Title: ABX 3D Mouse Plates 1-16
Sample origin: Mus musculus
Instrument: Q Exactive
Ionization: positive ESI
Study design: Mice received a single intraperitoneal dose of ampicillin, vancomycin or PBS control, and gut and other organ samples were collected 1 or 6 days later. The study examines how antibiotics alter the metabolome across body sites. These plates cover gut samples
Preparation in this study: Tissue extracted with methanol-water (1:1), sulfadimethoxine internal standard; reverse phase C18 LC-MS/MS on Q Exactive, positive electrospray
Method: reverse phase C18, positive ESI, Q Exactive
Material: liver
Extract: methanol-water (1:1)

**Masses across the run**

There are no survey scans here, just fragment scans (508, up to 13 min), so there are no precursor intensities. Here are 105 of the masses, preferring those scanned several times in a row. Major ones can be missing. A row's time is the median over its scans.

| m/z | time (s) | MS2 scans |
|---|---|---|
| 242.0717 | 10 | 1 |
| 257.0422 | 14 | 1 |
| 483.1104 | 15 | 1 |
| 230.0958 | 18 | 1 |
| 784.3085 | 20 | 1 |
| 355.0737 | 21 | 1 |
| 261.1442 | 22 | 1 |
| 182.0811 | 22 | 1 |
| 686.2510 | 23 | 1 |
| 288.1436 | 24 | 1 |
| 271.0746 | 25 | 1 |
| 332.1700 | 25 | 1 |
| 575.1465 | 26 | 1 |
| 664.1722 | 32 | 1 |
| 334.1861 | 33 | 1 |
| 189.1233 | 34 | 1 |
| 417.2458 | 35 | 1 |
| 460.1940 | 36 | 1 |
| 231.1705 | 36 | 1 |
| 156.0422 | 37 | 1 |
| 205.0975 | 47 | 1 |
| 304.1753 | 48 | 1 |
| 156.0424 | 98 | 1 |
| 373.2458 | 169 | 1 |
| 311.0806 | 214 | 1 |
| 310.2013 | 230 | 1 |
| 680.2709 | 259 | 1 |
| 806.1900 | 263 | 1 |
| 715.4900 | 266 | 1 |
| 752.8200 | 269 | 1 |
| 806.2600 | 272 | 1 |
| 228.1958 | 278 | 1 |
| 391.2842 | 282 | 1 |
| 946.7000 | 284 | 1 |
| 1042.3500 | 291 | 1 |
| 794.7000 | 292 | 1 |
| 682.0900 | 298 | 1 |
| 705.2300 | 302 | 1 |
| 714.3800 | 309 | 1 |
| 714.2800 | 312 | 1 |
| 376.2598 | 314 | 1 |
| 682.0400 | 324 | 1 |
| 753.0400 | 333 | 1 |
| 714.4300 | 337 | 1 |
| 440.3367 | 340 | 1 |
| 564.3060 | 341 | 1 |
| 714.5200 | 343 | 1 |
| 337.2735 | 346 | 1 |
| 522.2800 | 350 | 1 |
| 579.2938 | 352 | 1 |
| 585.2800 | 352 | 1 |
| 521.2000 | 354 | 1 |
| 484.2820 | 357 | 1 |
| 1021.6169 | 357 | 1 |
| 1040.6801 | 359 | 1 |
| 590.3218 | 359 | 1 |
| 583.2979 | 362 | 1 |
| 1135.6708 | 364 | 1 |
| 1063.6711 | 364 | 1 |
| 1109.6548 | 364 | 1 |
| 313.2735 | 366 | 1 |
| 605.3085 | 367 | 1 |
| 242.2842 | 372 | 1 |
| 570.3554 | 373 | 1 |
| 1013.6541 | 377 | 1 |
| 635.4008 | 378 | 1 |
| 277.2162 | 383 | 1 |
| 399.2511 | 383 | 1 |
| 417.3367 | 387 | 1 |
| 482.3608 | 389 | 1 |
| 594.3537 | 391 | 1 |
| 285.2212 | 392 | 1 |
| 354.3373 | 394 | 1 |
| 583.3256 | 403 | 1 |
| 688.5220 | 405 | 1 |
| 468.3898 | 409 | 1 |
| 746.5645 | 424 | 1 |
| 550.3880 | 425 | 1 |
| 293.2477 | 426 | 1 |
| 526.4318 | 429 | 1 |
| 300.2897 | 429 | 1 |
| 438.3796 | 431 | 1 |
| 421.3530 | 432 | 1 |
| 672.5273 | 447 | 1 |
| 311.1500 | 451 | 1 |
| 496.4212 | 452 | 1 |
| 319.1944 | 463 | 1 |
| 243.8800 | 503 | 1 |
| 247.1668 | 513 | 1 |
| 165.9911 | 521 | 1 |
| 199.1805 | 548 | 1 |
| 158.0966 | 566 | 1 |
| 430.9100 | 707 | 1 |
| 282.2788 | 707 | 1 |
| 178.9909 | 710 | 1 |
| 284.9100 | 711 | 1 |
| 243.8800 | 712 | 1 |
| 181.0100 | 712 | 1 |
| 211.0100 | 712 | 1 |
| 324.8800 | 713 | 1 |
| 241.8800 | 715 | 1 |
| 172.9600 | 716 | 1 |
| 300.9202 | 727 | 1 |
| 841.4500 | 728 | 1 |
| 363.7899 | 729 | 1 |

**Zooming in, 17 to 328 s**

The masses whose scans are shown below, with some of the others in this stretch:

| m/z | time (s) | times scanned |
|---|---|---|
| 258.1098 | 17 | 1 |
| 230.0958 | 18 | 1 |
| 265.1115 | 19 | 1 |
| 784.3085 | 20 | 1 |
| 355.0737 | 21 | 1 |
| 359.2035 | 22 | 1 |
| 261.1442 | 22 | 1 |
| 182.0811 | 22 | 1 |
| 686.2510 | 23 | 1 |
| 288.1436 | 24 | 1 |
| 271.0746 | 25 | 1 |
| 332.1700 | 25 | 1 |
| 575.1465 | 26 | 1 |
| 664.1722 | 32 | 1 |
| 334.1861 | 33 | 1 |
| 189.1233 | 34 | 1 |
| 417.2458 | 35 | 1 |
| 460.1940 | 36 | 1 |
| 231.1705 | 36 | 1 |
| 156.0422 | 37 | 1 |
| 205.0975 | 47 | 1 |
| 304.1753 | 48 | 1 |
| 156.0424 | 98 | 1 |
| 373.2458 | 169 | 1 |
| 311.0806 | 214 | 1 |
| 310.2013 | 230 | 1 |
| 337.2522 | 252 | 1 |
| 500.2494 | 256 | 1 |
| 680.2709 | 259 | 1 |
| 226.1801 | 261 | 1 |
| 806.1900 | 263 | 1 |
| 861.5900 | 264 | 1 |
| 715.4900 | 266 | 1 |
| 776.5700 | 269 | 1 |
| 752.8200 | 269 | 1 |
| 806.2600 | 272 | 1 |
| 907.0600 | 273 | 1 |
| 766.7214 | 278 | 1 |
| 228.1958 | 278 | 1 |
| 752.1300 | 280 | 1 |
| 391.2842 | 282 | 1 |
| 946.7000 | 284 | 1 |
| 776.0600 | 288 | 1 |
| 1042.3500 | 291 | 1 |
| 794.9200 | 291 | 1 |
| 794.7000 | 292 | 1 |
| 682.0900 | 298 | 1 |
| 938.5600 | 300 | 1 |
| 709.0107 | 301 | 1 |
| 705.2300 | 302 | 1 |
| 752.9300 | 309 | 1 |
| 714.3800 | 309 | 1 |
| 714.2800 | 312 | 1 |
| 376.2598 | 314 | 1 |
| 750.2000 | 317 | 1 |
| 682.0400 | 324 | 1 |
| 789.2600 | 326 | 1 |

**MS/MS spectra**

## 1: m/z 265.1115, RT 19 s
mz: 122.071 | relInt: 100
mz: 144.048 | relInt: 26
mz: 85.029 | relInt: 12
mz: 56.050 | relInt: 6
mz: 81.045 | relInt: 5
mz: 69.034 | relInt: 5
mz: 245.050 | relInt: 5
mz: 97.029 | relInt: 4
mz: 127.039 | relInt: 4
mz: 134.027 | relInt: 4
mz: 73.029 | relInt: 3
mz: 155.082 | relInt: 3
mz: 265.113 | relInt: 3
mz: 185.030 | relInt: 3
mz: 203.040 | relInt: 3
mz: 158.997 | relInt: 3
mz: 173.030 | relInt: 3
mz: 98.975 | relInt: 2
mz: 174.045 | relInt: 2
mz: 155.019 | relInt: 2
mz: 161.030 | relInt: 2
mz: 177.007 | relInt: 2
Composition C12H17N4OS+; not identified further. Confidence 1.00. Likely class: Diazines.
Peak assignments:
- m/z 265.113 precursor
- m/z 144.048 C6H10NOS+
- m/z 122.071 C6H8N3+
- m/z 81.045 C4H5N2+
- m/z 69.034 C4H5O+
- m/z 56.050 C3H6N+

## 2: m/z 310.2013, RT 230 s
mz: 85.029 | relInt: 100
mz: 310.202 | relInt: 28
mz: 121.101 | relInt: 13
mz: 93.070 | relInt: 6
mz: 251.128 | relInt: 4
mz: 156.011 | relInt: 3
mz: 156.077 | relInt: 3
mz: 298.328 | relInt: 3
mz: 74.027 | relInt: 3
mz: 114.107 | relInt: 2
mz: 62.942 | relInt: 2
Composition C17H28NO4+; not identified further. Confidence 0.94. Likely class: Fatty Acyls.
Peak assignments:
- m/z 310.202 precursor
- m/z 121.101 C9H13+
- m/z 93.070 C7H9+
- m/z 85.029 C4H5O2+

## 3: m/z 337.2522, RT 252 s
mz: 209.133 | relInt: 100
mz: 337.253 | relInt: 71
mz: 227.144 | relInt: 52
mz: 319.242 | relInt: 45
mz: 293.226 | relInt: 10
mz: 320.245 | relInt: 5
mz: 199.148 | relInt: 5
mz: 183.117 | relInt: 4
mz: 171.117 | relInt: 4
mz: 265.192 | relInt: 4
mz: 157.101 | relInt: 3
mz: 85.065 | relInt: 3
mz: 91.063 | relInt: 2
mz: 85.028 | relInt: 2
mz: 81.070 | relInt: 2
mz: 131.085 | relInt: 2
Ion formula probably C24H33O+. Confidence 0.84.
Peak assignments:
- m/z 337.253 precursor
- m/z 319.242 C24H31+ loss of H2O
- m/z 293.226 C22H29+ loss of C2H4O
- m/z 227.144 C16H19O+
- m/z 209.133 C16H17+
- m/z 199.148 C15H19+
- m/z 183.117 C14H15+
- m/z 171.117 C13H15+

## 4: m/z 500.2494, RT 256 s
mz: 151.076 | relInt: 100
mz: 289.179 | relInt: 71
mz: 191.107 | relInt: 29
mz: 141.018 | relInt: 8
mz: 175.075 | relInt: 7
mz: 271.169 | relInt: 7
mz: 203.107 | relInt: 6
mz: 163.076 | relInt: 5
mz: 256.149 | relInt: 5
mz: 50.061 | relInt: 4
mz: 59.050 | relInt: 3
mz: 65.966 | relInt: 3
Ion C24H38NO10+, likely [M+NH4]+ of C24H34O10; structure open. Confidence 0.96.
Peak assignments:
- m/z 289.179 C18H25O3+
- m/z 271.169 C18H23O2+
- m/z 203.107 C13H15O2+
- m/z 191.107 C12H15O2+
- m/z 175.075 C11H11O2+
- m/z 163.076 C10H11O2+
- m/z 151.076 C9H11O2+
- m/z 141.018 C6H5O4+

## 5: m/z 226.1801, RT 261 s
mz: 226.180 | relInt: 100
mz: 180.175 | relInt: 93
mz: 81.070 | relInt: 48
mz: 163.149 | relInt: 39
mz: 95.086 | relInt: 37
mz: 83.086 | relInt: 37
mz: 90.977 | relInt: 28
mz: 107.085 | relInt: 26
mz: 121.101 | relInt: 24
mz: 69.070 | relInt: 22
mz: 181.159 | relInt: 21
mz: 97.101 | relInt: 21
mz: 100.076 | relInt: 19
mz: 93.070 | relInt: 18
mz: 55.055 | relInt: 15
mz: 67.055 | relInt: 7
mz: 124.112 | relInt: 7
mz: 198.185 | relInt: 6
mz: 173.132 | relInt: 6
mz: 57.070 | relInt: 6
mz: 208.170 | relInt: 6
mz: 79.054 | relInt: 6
Composition C13H24NO2+; not identified further. Confidence 1.00.
Peak assignments:
- m/z 226.180 precursor
- m/z 208.170 C13H22NO+ loss of H2O
- m/z 198.185 C12H24NO+ loss of CO
- m/z 181.159 C12H21O+ loss of CH3NO
- m/z 180.175 C12H22N+ loss of CH2O2
- m/z 163.149 C12H19+ loss of CH5NO2
- m/z 124.112 C8H14N+
- m/z 121.101 C9H13+
- m/z 107.085 C8H11+
- m/z 100.076 C5H10NO+
- m/z 97.101 C7H13+
- m/z 95.086 C7H11+
- m/z 93.070 C7H9+
- m/z 83.086 C6H11+
- m/z 81.070 C6H9+
- m/z 79.054 C6H7+
- m/z 69.070 C5H9+
- m/z 67.055 C5H7+
- m/z 57.070 C4H9+
- m/z 55.055 C4H7+

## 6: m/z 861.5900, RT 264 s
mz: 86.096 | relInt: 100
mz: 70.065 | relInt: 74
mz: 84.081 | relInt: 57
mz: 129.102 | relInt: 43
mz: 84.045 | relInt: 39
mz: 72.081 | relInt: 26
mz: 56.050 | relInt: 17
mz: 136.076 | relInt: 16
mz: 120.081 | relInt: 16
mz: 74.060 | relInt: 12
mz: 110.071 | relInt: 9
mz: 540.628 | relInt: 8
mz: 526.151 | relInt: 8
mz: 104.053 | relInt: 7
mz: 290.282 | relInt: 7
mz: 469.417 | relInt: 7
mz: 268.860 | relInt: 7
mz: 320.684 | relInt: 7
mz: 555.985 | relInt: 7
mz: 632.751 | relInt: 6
By mass alone: 136.076 C8H10NO+, 129.102 C6H13N2O+, 120.081 C8H10N+, 110.071 C5H8N3+, 86.096 C5H12N+, 84.081 C5H10N+, 84.045 C4H6NO+, 74.060 C3H8NO+, 72.081 C4H10N+, 70.065 C4H8N+, 56.050 C3H6N+. Commonly read as 136.076 (tyrosine immonium), 120.081 (phenylalanine immonium), 86.096 (leucine or isoleucine immonium), though other structures fit.

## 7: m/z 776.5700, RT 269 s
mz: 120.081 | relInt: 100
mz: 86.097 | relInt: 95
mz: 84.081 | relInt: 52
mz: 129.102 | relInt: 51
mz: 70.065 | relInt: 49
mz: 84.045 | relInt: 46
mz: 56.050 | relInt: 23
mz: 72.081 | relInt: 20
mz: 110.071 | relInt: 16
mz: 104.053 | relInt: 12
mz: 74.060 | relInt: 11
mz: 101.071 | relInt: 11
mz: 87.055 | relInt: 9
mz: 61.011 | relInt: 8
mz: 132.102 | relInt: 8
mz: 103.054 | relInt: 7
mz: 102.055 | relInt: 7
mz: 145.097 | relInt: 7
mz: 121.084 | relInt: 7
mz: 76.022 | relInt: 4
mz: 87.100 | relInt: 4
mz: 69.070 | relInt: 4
By mass alone: 145.097 C6H13N2O2+, 132.102 C6H14NO2+, 129.102 C6H13N2O+, 120.081 C8H10N+, 110.071 C5H8N3+, 103.054 C8H7+, 102.055 C4H8NO2+, 101.071 C4H9N2O+, 87.055 C3H7N2O+, 86.097 C5H12N+, 84.081 C5H10N+, 84.045 C4H6NO+, 74.060 C3H8NO+, 72.081 C4H10N+, 70.065 C4H8N+, 56.050 C3H6N+. Commonly read as 120.081 (phenylalanine immonium), 110.071 (histidine immonium), 86.097 (leucine or isoleucine immonium), though other structures fit.

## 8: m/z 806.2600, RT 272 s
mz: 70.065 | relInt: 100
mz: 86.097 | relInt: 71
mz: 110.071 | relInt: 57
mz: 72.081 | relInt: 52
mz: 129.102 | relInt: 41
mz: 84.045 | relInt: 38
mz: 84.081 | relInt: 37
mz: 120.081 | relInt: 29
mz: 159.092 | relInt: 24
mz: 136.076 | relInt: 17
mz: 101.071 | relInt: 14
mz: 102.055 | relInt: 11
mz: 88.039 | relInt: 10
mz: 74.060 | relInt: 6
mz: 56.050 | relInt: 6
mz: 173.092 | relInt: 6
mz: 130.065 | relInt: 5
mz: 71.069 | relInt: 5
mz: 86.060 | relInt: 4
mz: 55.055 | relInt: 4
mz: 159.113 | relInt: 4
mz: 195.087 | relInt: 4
By mass alone: 173.092 C7H13N2O3+, 159.092 C10H11N2+, 136.076 C8H10NO+, 130.065 C9H8N+, 129.102 C6H13N2O+, 120.081 C8H10N+, 110.071 C5H8N3+, 102.055 C4H8NO2+, 101.071 C4H9N2O+, 88.039 C3H6NO2+, 86.097 C5H12N+, 84.081 C5H10N+, 84.045 C4H6NO+, 74.060 C3H8NO+, 72.081 C4H10N+, 70.065 C4H8N+, 56.050 C3H6N+. Commonly read as 159.092 (tryptophan immonium), 136.076 (tyrosine immonium), 120.081 (phenylalanine immonium), though other structures fit.

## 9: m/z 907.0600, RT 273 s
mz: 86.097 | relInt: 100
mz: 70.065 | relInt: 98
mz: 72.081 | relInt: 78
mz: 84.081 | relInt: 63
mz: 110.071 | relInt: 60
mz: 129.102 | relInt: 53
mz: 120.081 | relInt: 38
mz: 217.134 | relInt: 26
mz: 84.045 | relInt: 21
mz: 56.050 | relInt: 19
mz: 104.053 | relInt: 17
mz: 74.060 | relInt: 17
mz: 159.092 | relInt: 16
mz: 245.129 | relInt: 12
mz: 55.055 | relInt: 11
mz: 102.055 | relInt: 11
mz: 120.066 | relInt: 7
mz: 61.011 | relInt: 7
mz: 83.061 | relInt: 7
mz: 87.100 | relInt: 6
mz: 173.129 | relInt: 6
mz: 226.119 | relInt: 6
By mass alone: 173.129 C8H17N2O2+, 159.092 C10H11N2+, 129.102 C6H13N2O+, 120.081 C8H10N+, 120.066 C4H10NO3+, 110.071 C5H8N3+, 102.055 C4H8NO2+, 86.097 C5H12N+, 84.081 C5H10N+, 84.045 C4H6NO+, 83.061 C4H7N2+, 74.060 C3H8NO+, 72.081 C4H10N+, 70.065 C4H8N+, 56.050 C3H6N+, 55.055 C4H7+. Commonly read as 159.092 (tryptophan immonium), 120.081 (phenylalanine immonium), 110.071 (histidine immonium), though other structures fit.

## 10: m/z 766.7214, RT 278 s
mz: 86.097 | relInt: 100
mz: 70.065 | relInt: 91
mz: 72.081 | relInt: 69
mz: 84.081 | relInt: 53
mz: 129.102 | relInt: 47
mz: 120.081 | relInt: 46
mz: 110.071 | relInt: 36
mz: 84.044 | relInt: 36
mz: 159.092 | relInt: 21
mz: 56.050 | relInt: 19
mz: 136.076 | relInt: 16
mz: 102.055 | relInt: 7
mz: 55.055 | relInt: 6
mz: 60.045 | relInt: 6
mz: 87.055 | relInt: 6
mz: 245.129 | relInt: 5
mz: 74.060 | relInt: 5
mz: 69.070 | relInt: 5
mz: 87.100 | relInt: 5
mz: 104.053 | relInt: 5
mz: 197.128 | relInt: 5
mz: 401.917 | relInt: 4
By mass alone: 159.092 C10H11N2+, 136.076 C8H10NO+, 129.102 C6H13N2O+, 120.081 C8H10N+, 110.071 C5H8N3+, 102.055 C4H8NO2+, 87.055 C3H7N2O+, 86.097 C5H12N+, 84.081 C5H10N+, 84.044 C4H6NO+, 72.081 C4H10N+, 70.065 C4H8N+, 60.045 C2H6NO+, 56.050 C3H6N+, 55.055 C4H7+. Commonly read as 159.092 (tryptophan immonium), 136.076 (tyrosine immonium), 120.081 (phenylalanine immonium), though other structures fit.

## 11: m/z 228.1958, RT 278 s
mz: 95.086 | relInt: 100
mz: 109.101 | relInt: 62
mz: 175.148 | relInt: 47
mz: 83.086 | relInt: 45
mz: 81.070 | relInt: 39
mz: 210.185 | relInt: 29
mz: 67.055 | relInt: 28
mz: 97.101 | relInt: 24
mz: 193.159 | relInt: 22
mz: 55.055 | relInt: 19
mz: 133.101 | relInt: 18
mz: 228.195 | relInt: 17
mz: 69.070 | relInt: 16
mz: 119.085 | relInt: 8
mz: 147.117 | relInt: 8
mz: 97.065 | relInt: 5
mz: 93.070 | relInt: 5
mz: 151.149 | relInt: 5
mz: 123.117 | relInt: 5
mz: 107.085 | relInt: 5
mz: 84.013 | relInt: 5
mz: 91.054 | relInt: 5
Composition C13H26NO2+; not identified further. Confidence 1.00.
Peak assignments:
- m/z 228.195 precursor
- m/z 210.185 C13H24NO+ loss of H2O
- m/z 193.159 C13H21O+ loss of H2O + NH3
- m/z 175.148 C13H19+ loss of 2 H2O + NH3
- m/z 151.149 C11H19+ loss of C2H7NO2
- m/z 147.117 C11H15+
- m/z 133.101 C10H13+
- m/z 123.117 C9H15+
- m/z 119.085 C9H11+
- m/z 109.101 C8H13+
- m/z 107.085 C8H11+
- m/z 97.101 C7H13+
- m/z 97.065 C6H9O+
- m/z 95.086 C7H11+
- m/z 93.070 C7H9+
- m/z 91.054 C7H7+
- m/z 83.086 C6H11+
- m/z 81.070 C6H9+
- m/z 69.070 C5H9+
- m/z 67.055 C5H7+
- m/z 55.055 C4H7+

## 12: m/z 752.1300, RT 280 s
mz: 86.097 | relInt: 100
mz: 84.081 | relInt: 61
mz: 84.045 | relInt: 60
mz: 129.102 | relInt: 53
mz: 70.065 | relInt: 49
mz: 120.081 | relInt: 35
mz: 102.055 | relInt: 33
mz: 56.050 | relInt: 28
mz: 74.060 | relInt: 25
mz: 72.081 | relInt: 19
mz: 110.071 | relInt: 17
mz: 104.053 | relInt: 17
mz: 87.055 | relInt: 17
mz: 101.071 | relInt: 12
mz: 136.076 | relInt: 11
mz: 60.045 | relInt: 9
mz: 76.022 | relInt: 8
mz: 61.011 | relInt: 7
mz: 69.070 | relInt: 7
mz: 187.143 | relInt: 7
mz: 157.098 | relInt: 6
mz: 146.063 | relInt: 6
By mass alone: 157.098 C7H13N2O2+, 136.076 C8H10NO+, 129.102 C6H13N2O+, 120.081 C8H10N+, 110.071 C5H8N3+, 102.055 C4H8NO2+, 101.071 C4H9N2O+, 87.055 C3H7N2O+, 86.097 C5H12N+, 84.081 C5H10N+, 84.045 C4H6NO+, 74.060 C3H8NO+, 72.081 C4H10N+, 70.065 C4H8N+, 69.070 C5H9+, 60.045 C2H6NO+, 56.050 C3H6N+. Commonly read as 120.081 (phenylalanine immonium), 110.071 (histidine immonium), 86.097 (leucine or isoleucine immonium), though other structures fit.

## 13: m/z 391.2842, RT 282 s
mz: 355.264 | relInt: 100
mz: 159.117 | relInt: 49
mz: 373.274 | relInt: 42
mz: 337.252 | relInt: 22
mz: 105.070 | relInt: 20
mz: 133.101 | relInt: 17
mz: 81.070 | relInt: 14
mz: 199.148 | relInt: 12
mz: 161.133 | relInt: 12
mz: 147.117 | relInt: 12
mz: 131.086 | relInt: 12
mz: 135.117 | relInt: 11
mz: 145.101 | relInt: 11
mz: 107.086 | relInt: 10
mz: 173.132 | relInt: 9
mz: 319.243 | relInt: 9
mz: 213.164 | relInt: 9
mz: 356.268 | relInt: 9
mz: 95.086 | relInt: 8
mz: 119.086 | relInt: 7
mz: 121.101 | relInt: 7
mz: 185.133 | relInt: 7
Ion C24H39O4+, likely [M+H]+ of C24H38O4; structure open. Confidence 0.81.
Peak assignments:
- m/z 373.274 C24H37O3+ loss of H2O
- m/z 355.264 C24H35O2+ loss of 2 H2O
- m/z 337.252 C24H33O+ loss of 3 H2O
- m/z 319.243 C24H31+
- m/z 213.164 C16H21+
- m/z 199.148 C15H19+
- m/z 185.133 C14H17+
- m/z 173.132 C13H17+
- m/z 161.133 C12H17+
- m/z 159.117 C12H15+
- m/z 147.117 C11H15+
- m/z 145.101 C11H13+
- m/z 135.117 C10H15+
- m/z 133.101 C10H13+
- m/z 131.086 C10H11+
- m/z 121.101 C9H13+
- m/z 119.086 C9H11+
- m/z 107.086 C8H11+
- m/z 105.070 C8H9+
- m/z 95.086 C7H11+
- m/z 81.070 C6H9+
Structure candidates for C24H38O4 [M+H]+, most likely first:
- CC(CCC(=O)O)C1CCC2C3CC(=O)C4CC(O)CCC4(C)C3CCC12C 9%
- 3beta,7beta-Dihydroxychol-5-en-24-oic Acid, CC(CCC(=O)O)C1CCC2C3C(O)C=C4CC(O)CCC4(C)C3CCC12C 5%
- something else 86%

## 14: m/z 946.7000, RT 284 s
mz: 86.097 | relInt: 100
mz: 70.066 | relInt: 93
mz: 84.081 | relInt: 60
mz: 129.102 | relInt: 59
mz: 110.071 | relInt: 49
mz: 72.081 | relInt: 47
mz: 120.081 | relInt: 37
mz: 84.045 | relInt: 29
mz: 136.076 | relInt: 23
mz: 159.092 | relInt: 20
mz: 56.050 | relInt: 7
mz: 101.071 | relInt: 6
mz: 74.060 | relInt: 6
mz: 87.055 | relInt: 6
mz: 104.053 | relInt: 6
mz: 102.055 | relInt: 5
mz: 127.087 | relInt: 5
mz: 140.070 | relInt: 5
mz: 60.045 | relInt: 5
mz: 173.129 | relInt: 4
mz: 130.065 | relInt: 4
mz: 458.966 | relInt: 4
By mass alone: 159.092 C10H11N2+, 136.076 C8H10NO+, 129.102 C6H13N2O+, 127.087 C6H11N2O+, 120.081 C8H10N+, 110.071 C5H8N3+, 102.055 C4H8NO2+, 101.071 C4H9N2O+, 87.055 C3H7N2O+, 86.097 C5H12N+, 84.081 C5H10N+, 84.045 C4H6NO+, 74.060 C3H8NO+, 72.081 C4H10N+, 70.066 C4H8N+, 56.050 C3H6N+. Commonly read as 159.092 (tryptophan immonium), 136.076 (tyrosine immonium), 120.081 (phenylalanine immonium), though other structures fit.

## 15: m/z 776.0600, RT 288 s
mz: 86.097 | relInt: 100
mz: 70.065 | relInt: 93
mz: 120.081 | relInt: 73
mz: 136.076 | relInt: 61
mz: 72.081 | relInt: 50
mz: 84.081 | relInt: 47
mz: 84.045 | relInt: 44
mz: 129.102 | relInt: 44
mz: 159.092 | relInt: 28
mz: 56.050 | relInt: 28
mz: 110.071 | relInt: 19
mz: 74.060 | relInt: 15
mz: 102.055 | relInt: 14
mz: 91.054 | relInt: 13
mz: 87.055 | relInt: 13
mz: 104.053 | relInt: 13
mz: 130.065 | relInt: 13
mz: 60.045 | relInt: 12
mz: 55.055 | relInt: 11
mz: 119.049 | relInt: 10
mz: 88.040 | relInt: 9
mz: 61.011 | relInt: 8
By mass alone: 159.092 C10H11N2+, 136.076 C8H10NO+, 130.065 C9H8N+, 129.102 C6H13N2O+, 120.081 C8H10N+, 110.071 C5H8N3+, 102.055 C4H8NO2+, 91.054 C7H7+, 88.040 C3H6NO2+, 87.055 C3H7N2O+, 86.097 C5H12N+, 84.081 C5H10N+, 84.045 C4H6NO+, 74.060 C3H8NO+, 72.081 C4H10N+, 70.065 C4H8N+, 60.045 C2H6NO+, 56.050 C3H6N+, 55.055 C4H7+. Commonly read as 159.092 (tryptophan immonium), 136.076 (tyrosine immonium), 120.081 (phenylalanine immonium), though other structures fit.

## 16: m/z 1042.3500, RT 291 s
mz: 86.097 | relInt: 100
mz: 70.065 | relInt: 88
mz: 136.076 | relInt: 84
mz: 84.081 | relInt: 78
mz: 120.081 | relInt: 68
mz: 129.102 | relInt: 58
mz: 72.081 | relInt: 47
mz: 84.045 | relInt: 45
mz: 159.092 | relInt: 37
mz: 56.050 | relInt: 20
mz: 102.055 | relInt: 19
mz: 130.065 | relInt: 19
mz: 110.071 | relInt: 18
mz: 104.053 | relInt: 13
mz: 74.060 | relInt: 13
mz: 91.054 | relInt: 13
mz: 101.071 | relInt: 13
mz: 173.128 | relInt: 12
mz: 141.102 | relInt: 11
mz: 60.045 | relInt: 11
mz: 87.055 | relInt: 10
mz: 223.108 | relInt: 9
By mass alone: 173.128 C8H17N2O2+, 159.092 C10H11N2+, 141.102 C7H13N2O+, 136.076 C8H10NO+, 130.065 C9H8N+, 129.102 C6H13N2O+, 120.081 C8H10N+, 110.071 C5H8N3+, 102.055 C4H8NO2+, 101.071 C4H9N2O+, 91.054 C7H7+, 87.055 C3H7N2O+, 86.097 C5H12N+, 84.081 C5H10N+, 84.045 C4H6NO+, 74.060 C3H8NO+, 72.081 C4H10N+, 70.065 C4H8N+, 60.045 C2H6NO+, 56.050 C3H6N+. Commonly read as 159.092 (tryptophan immonium), 136.076 (tyrosine immonium), 130.065 (indole methylene), though other structures fit.

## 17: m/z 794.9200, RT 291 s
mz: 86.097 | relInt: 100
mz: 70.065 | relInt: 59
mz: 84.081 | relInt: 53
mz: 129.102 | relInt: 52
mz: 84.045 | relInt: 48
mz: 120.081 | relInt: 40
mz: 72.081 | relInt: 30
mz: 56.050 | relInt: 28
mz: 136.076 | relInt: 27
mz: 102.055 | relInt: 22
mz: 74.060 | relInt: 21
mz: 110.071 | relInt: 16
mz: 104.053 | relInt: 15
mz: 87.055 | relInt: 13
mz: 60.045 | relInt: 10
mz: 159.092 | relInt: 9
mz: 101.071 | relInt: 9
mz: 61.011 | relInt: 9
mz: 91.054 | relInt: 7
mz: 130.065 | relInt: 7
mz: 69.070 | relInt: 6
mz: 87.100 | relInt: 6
By mass alone: 159.092 C10H11N2+, 136.076 C8H10NO+, 130.065 C9H8N+, 129.102 C6H13N2O+, 120.081 C8H10N+, 110.071 C5H8N3+, 102.055 C4H8NO2+, 101.071 C4H9N2O+, 91.054 C7H7+, 87.055 C3H7N2O+, 86.097 C5H12N+, 84.081 C5H10N+, 84.045 C4H6NO+, 74.060 C3H8NO+, 72.081 C4H10N+, 70.065 C4H8N+, 69.070 C5H9+, 60.045 C2H6NO+, 56.050 C3H6N+. Commonly read as 136.076 (tyrosine immonium), 120.081 (phenylalanine immonium), 110.071 (histidine immonium), though other structures fit.

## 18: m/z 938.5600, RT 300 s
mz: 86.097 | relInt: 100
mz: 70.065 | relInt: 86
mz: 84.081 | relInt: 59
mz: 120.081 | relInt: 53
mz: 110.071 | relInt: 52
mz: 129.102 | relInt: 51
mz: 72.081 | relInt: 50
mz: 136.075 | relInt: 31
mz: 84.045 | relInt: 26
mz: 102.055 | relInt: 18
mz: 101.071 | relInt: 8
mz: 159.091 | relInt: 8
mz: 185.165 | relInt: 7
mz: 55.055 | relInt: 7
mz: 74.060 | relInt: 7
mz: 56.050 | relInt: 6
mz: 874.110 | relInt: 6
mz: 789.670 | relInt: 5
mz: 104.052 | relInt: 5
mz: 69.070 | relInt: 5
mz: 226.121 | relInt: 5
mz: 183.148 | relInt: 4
By mass alone: 159.091 C10H11N2+, 136.075 C8H10NO+, 129.102 C6H13N2O+, 120.081 C8H10N+, 110.071 C5H8N3+, 102.055 C4H8NO2+, 101.071 C4H9N2O+, 86.097 C5H12N+, 84.081 C5H10N+, 84.045 C4H6NO+, 74.060 C3H8NO+, 72.081 C4H10N+, 70.065 C4H8N+, 56.050 C3H6N+, 55.055 C4H7+. Commonly read as 136.075 (tyrosine immonium), 120.081 (phenylalanine immonium), 110.071 (histidine immonium), though other structures fit.

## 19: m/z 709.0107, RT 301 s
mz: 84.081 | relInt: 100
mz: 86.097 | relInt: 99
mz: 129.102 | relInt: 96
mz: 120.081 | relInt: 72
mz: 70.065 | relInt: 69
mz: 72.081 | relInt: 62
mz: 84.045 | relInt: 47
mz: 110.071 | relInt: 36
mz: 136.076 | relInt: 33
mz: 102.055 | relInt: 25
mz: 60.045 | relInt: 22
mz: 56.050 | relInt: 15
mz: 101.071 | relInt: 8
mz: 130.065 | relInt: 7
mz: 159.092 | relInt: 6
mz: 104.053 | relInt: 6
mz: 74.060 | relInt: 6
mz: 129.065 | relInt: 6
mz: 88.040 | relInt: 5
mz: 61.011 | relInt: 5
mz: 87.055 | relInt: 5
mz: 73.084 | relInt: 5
By mass alone: 159.092 C10H11N2+, 136.076 C8H10NO+, 130.065 C9H8N+, 129.102 C6H13N2O+, 120.081 C8H10N+, 110.071 C5H8N3+, 102.055 C4H8NO2+, 101.071 C4H9N2O+, 88.040 C3H6NO2+, 86.097 C5H12N+, 84.081 C5H10N+, 84.045 C4H6NO+, 74.060 C3H8NO+, 72.081 C4H10N+, 70.065 C4H8N+, 60.045 C2H6NO+, 56.050 C3H6N+. Commonly read as 136.076 (tyrosine immonium), 120.081 (phenylalanine immonium), 110.071 (histidine immonium), though other structures fit.

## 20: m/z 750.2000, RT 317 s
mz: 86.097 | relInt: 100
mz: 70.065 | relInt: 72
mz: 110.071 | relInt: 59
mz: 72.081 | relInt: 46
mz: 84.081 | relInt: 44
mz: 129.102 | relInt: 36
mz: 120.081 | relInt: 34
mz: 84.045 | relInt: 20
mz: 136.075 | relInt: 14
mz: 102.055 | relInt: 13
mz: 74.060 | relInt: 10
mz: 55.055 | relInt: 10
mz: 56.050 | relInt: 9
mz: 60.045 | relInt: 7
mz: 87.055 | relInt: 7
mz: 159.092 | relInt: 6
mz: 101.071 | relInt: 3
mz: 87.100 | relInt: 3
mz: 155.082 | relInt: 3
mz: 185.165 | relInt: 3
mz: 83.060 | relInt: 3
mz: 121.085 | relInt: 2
By mass alone: 159.092 C10H11N2+, 136.075 C8H10NO+, 129.102 C6H13N2O+, 120.081 C8H10N+, 110.071 C5H8N3+, 102.055 C4H8NO2+, 87.055 C3H7N2O+, 86.097 C5H12N+, 84.081 C5H10N+, 84.045 C4H6NO+, 74.060 C3H8NO+, 72.081 C4H10N+, 70.065 C4H8N+, 60.045 C2H6NO+, 56.050 C3H6N+, 55.055 C4H7+. Commonly read as 120.081 (phenylalanine immonium), 110.071 (histidine immonium), 86.097 (leucine or isoleucine immonium), though other structures fit.

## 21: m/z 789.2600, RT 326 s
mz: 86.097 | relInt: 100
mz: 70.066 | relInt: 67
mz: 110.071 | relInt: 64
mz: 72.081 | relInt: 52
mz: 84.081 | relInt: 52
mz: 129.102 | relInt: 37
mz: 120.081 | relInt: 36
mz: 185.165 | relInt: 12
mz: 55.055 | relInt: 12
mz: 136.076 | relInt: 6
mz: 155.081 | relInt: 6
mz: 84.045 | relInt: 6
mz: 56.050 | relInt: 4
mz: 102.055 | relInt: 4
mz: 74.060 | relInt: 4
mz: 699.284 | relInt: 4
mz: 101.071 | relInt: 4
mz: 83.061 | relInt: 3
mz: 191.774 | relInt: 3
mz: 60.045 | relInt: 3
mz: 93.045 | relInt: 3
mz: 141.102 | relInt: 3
By mass alone: 155.081 C7H11N2O2+, 136.076 C8H10NO+, 129.102 C6H13N2O+, 120.081 C8H10N+, 110.071 C5H8N3+, 86.097 C5H12N+, 84.081 C5H10N+, 84.045 C4H6NO+, 72.081 C4H10N+, 70.066 C4H8N+, 55.055 C4H7+. Commonly read as 120.081 (phenylalanine immonium), 110.071 (histidine immonium), 86.097 (leucine or isoleucine immonium), though other structures fit.

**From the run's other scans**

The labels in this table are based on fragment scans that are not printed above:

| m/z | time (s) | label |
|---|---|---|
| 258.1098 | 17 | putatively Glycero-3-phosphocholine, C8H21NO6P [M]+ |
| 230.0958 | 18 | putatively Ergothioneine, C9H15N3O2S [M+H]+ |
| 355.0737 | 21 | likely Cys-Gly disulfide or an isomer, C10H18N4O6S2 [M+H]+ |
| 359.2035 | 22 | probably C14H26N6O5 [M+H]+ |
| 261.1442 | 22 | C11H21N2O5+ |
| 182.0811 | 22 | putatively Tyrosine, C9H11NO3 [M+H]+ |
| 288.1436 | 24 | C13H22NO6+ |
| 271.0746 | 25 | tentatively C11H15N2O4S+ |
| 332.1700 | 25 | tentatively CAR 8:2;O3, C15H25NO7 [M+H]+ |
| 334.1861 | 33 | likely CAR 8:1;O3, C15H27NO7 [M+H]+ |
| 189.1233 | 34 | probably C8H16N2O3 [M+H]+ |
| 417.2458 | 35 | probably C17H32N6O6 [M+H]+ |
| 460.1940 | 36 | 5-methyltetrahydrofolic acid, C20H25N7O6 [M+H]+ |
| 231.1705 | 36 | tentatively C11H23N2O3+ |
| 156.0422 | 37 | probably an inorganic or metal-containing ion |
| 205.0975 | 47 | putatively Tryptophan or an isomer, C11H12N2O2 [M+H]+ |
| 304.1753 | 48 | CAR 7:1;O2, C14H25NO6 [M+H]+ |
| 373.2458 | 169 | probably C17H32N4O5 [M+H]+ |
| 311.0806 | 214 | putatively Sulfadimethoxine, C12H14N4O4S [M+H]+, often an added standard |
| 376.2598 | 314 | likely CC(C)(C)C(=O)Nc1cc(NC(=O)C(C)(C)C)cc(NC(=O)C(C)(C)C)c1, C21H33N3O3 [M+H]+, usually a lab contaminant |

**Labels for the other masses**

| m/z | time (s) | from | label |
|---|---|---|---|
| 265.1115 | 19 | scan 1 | C12H17N4OS+ |
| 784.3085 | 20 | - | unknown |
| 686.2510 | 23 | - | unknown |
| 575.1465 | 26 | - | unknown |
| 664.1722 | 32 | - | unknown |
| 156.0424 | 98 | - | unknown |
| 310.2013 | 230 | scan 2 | C17H28NO4+ |
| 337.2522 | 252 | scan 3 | tentatively C24H33O+ |
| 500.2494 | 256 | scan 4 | probably C24H34O10 [M+NH4]+ |
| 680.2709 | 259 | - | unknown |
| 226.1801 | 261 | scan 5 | C13H24NO2+ |
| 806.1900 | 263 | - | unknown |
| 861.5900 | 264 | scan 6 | unknown |
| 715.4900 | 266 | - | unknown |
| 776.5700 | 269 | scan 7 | unknown |
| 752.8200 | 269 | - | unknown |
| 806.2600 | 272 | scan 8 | unknown |
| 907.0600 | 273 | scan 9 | unknown |
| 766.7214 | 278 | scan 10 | unknown |
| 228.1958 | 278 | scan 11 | C13H26NO2+ |
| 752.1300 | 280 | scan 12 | unknown |
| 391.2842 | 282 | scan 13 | probably C24H38O4 [M+H]+ |
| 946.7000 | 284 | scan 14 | unknown |
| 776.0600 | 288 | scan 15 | unknown |
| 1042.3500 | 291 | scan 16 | unknown |
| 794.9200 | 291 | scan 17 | unknown |
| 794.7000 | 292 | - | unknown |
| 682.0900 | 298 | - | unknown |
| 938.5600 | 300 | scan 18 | unknown |
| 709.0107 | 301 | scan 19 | unknown |
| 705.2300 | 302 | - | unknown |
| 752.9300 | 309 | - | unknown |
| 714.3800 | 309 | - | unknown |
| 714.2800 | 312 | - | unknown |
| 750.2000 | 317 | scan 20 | unknown |
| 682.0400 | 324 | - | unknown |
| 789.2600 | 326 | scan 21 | unknown |